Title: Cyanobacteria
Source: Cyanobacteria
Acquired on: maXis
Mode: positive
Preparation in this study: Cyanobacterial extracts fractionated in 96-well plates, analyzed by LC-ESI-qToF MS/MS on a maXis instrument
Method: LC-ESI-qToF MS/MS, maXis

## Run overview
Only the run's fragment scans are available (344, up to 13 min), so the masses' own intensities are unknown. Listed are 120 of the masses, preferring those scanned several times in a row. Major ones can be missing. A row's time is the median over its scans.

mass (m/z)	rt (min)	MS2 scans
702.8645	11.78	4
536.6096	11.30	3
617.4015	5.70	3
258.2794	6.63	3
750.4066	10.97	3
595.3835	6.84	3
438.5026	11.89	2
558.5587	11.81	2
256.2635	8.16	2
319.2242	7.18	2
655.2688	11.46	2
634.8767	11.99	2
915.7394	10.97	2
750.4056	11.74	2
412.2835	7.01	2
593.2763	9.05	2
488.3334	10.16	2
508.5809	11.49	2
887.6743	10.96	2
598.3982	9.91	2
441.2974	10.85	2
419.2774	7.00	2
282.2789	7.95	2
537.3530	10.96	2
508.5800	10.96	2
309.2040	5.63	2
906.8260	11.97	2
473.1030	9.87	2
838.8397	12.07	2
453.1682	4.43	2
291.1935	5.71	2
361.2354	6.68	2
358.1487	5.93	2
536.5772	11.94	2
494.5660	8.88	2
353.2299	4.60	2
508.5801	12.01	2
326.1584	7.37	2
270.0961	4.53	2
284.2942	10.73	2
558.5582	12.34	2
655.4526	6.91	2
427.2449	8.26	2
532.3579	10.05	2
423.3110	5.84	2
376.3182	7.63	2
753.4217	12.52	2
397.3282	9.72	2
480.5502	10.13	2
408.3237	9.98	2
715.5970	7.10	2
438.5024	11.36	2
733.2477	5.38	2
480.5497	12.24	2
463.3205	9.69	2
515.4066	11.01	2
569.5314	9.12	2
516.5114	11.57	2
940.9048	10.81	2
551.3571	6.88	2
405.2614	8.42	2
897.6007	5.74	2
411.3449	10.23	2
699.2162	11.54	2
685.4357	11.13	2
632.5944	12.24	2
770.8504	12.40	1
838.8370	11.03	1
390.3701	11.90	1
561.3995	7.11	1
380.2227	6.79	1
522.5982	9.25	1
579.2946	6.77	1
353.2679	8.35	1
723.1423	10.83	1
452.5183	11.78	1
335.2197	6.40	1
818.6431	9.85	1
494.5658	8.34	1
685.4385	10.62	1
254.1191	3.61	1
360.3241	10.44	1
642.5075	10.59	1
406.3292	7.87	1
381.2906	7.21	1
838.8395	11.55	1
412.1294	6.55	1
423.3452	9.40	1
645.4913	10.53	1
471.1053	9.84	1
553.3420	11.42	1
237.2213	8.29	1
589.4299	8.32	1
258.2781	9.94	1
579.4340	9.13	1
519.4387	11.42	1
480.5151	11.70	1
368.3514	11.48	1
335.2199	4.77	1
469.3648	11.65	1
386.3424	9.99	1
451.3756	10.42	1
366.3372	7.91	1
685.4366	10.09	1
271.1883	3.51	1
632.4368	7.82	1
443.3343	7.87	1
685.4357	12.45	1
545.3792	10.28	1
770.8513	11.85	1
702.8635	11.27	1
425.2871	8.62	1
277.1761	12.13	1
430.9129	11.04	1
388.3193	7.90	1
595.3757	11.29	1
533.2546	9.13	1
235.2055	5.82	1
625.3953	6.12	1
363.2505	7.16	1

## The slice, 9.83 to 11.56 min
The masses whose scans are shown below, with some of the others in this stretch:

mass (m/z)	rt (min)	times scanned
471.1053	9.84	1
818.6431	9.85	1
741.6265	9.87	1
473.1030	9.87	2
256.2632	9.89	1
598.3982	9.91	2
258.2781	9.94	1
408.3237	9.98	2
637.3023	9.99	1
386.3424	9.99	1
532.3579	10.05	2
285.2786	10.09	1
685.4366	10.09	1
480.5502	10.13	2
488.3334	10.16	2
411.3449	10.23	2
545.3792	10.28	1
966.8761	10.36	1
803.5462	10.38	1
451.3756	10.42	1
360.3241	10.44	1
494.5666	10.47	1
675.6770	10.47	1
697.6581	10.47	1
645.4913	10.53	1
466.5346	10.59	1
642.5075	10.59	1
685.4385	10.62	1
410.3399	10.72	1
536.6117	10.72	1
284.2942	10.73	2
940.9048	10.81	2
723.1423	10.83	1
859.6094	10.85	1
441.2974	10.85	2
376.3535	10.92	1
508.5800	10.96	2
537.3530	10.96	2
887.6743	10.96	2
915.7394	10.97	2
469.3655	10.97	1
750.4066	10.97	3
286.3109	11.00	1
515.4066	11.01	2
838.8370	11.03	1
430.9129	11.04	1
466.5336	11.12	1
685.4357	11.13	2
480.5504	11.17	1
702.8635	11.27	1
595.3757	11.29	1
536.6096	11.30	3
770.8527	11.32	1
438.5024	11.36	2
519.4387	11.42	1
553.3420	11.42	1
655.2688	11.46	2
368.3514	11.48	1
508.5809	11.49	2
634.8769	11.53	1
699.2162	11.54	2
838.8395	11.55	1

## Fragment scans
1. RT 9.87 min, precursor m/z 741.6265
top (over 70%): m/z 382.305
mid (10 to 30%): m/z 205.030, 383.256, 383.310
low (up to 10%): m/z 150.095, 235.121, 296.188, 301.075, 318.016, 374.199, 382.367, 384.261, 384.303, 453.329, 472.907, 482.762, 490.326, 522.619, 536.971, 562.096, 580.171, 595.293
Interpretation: Tentative composition C44H85O8+. This ion alone may not settle the call.
Fragment ions:
383.256 = C25H35O3+

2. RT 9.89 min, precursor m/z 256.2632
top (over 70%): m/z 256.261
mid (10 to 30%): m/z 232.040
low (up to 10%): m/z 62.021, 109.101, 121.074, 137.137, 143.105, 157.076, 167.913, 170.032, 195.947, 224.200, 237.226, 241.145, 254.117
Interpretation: Tentative composition C16H34NO+. Possibly formed in the source.

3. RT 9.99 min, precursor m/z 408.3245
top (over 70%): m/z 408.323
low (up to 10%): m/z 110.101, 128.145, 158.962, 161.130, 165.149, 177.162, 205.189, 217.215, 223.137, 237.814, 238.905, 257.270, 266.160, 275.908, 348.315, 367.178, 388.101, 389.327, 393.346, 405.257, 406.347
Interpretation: Tentative composition C26H43NNaO+. This ion alone may not settle the call.

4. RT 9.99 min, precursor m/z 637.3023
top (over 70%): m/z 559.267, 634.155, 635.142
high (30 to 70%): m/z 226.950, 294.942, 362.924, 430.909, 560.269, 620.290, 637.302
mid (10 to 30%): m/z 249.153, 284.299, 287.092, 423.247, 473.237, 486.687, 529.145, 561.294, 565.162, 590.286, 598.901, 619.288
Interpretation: Tentative composition C34H46NaO10+. This scan alone may not settle the call.

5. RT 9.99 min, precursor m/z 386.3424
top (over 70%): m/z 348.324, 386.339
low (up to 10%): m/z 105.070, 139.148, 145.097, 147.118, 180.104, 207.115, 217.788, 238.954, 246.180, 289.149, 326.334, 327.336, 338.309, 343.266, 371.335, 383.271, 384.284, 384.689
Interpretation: Composition C26H44NO+; not identified further. This scan alone may not settle the call.
Fragment ions:
386.339 = C26H44NO+ (precursor)
348.324 = C23H42NO+ loss of C3H2
147.118 = C11H15+
139.148 = C10H19+
105.070 = C8H9+

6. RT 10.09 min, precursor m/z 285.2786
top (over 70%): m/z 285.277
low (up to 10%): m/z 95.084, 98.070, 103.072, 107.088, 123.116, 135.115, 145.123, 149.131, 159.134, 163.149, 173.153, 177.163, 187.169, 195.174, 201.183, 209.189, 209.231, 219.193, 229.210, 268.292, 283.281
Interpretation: Tentative composition C18H37O2+.

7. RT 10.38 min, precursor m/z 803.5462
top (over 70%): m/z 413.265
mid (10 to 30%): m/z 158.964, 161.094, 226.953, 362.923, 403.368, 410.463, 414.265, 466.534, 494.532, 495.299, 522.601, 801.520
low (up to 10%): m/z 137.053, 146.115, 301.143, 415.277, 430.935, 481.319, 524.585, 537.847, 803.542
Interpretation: Tentative composition C48H76NaO8+.
Fragment ions:
803.542 = C48H76NaO8+ (precursor)
495.299 = C27H43O8+

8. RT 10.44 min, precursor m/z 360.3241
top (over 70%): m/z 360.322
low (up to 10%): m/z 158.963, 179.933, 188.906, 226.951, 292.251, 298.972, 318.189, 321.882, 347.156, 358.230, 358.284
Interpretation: Tentative composition C22H43NNaO+. This ion alone may not settle the call.

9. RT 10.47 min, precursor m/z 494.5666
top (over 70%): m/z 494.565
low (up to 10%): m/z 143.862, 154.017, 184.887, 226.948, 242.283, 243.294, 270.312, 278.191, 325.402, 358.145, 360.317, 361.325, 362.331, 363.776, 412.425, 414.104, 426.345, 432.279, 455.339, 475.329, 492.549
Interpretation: Tentative composition C34H72N+.

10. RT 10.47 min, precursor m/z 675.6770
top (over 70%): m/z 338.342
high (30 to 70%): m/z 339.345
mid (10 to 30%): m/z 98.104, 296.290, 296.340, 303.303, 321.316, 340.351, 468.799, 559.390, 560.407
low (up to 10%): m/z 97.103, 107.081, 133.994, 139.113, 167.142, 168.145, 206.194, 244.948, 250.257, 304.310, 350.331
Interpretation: Tentative composition C44H87N2O2+. This ion alone may not settle the call.

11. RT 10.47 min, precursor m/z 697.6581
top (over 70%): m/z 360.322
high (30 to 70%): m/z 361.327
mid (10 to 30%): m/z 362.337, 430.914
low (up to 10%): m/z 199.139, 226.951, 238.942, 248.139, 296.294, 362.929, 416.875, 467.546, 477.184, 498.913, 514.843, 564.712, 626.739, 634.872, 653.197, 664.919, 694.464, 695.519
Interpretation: Tentative composition C44H86N2NaO2+. This scan alone may not settle the call.
Fragment ions:
296.294 = C19H38NO+

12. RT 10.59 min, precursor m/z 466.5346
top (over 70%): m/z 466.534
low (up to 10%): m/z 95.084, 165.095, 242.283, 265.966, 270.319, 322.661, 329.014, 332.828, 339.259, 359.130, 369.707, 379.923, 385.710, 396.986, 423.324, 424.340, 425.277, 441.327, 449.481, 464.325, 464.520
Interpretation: Tentative composition C32H68N+. This scan alone may not settle the call.

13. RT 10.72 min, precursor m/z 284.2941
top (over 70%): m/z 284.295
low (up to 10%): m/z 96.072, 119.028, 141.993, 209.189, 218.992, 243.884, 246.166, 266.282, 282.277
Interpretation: Tentative composition C18H38NO+.

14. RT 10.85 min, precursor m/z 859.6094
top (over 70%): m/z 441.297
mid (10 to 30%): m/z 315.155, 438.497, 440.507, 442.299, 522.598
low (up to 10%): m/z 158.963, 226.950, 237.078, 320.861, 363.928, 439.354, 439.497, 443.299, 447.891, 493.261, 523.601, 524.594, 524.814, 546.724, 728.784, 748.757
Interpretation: Composition C52H84NaO8+; not identified further. This scan alone may not settle the call.
Fragment ions:
237.078 = C12H13O5+

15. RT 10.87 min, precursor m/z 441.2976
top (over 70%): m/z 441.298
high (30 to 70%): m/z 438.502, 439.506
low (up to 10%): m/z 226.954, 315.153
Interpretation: Tentative composition C26H42NaO4+.

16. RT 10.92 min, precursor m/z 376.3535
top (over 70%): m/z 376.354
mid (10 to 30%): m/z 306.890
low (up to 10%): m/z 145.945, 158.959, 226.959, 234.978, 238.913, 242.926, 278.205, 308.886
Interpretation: Tentative composition C23H47NNaO+. This ion alone may not settle the call.

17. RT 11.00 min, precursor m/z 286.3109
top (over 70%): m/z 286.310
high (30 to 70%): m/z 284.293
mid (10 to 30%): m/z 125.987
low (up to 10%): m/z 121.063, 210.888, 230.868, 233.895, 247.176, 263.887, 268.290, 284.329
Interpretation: Tentative composition C18H40NO+.

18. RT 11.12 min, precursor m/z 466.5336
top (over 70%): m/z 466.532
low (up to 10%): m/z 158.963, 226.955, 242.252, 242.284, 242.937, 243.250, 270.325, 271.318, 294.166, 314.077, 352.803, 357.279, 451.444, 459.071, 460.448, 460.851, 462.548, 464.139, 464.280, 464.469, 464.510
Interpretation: Tentative composition C32H68N+. This scan alone may not settle the call.

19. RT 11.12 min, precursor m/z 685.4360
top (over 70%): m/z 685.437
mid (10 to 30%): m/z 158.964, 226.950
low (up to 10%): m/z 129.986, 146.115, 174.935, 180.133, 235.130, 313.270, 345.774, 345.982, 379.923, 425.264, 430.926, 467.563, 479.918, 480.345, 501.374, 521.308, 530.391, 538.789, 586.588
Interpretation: Tentative composition C42H63NaO4P+. This ion alone may not settle the call.

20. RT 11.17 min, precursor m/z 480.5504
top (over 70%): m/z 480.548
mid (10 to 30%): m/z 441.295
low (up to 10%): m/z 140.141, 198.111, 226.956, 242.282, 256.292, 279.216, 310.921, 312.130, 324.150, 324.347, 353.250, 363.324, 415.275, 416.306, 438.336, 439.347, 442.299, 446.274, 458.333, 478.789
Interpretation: Tentative composition C33H70N+. This scan alone may not settle the call.

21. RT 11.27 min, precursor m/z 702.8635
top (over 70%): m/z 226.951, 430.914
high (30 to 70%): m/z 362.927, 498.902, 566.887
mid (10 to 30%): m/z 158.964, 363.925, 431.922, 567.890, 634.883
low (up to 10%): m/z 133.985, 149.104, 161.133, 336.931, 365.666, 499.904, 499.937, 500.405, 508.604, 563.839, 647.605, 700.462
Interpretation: Likely salt cluster ion.

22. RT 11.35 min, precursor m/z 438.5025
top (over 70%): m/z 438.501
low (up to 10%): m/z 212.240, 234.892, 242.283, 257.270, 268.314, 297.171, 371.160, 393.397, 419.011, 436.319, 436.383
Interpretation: Tentative composition C30H64N+. This scan alone may not settle the call.

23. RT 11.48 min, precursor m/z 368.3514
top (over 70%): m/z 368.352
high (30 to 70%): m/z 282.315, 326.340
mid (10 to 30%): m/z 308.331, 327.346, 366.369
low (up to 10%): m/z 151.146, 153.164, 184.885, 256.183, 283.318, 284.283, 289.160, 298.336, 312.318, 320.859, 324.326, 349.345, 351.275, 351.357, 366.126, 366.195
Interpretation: Tentative composition C23H46NO2+.
Fragment ions:
368.352 = C23H46NO2+ (precursor)
326.340 = C21H44NO+ loss of C2H2O
324.326 = C21H42NO+ loss of C2H4O
308.331 = C21H42N+ loss of C2H4O2
282.315 = C19H40N+ loss of C4H6O2
153.164 = C11H21+

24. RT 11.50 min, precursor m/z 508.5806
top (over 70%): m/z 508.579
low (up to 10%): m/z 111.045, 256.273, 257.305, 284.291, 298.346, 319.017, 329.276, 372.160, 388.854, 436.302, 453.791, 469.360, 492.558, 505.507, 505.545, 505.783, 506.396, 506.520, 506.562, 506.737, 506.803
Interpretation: Tentative composition C35H74N+. This scan alone may not settle the call.

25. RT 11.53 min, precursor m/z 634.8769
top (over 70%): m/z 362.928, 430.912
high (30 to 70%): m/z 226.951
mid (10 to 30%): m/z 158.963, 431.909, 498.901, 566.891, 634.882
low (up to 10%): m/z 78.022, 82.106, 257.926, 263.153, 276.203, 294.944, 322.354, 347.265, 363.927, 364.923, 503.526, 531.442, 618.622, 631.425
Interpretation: Likely salt cluster ion.

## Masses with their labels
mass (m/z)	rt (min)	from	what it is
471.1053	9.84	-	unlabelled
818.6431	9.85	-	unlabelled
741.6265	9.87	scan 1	tentatively C44H85O8+
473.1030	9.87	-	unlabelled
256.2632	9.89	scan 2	tentatively C16H34NO+
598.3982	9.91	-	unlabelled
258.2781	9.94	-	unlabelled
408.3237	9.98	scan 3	tentatively C26H43NNaO+
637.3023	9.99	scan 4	tentatively C34H46NaO10+
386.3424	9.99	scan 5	probably C26H44NO+
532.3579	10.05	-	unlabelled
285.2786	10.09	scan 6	tentatively C18H37O2+
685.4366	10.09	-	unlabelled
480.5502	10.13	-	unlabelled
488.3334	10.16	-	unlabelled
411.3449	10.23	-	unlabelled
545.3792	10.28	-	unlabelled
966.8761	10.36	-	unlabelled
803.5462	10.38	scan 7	tentatively C48H76NaO8+
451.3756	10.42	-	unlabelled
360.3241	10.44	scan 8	tentatively C22H43NNaO+
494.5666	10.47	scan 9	tentatively C34H72N+
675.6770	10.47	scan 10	tentatively C44H87N2O2+
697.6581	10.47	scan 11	tentatively C44H86N2NaO2+
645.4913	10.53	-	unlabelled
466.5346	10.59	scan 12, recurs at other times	tentatively C32H68N+ (perhaps background, or a peak's tail)
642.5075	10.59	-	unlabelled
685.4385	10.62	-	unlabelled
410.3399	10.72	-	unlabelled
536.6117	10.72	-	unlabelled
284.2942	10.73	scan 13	tentatively C18H38NO+
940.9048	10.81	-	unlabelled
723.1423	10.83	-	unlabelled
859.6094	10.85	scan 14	probably C52H84NaO8+
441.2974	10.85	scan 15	tentatively C26H42NaO4+
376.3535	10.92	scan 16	tentatively C23H47NNaO+
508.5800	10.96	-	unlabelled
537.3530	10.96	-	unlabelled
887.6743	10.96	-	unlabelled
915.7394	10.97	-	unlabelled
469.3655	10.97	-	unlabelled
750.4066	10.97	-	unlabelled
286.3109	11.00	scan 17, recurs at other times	tentatively C18H40NO+ (perhaps background, or a peak's tail)
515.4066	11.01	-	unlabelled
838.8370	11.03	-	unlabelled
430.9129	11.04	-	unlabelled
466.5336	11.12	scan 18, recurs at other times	tentatively C32H68N+ (perhaps background, or a peak's tail)
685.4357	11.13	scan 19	tentatively C42H63NaO4P+
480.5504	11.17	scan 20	tentatively C33H70N+
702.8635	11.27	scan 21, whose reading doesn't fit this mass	unlabelled
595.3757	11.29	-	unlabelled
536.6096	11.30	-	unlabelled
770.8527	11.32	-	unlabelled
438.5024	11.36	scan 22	tentatively C30H64N+
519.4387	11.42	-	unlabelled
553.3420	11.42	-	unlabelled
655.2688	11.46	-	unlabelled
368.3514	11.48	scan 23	tentatively C23H46NO2+
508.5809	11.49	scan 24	tentatively C35H74N+
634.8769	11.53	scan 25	probably a salt cluster ion
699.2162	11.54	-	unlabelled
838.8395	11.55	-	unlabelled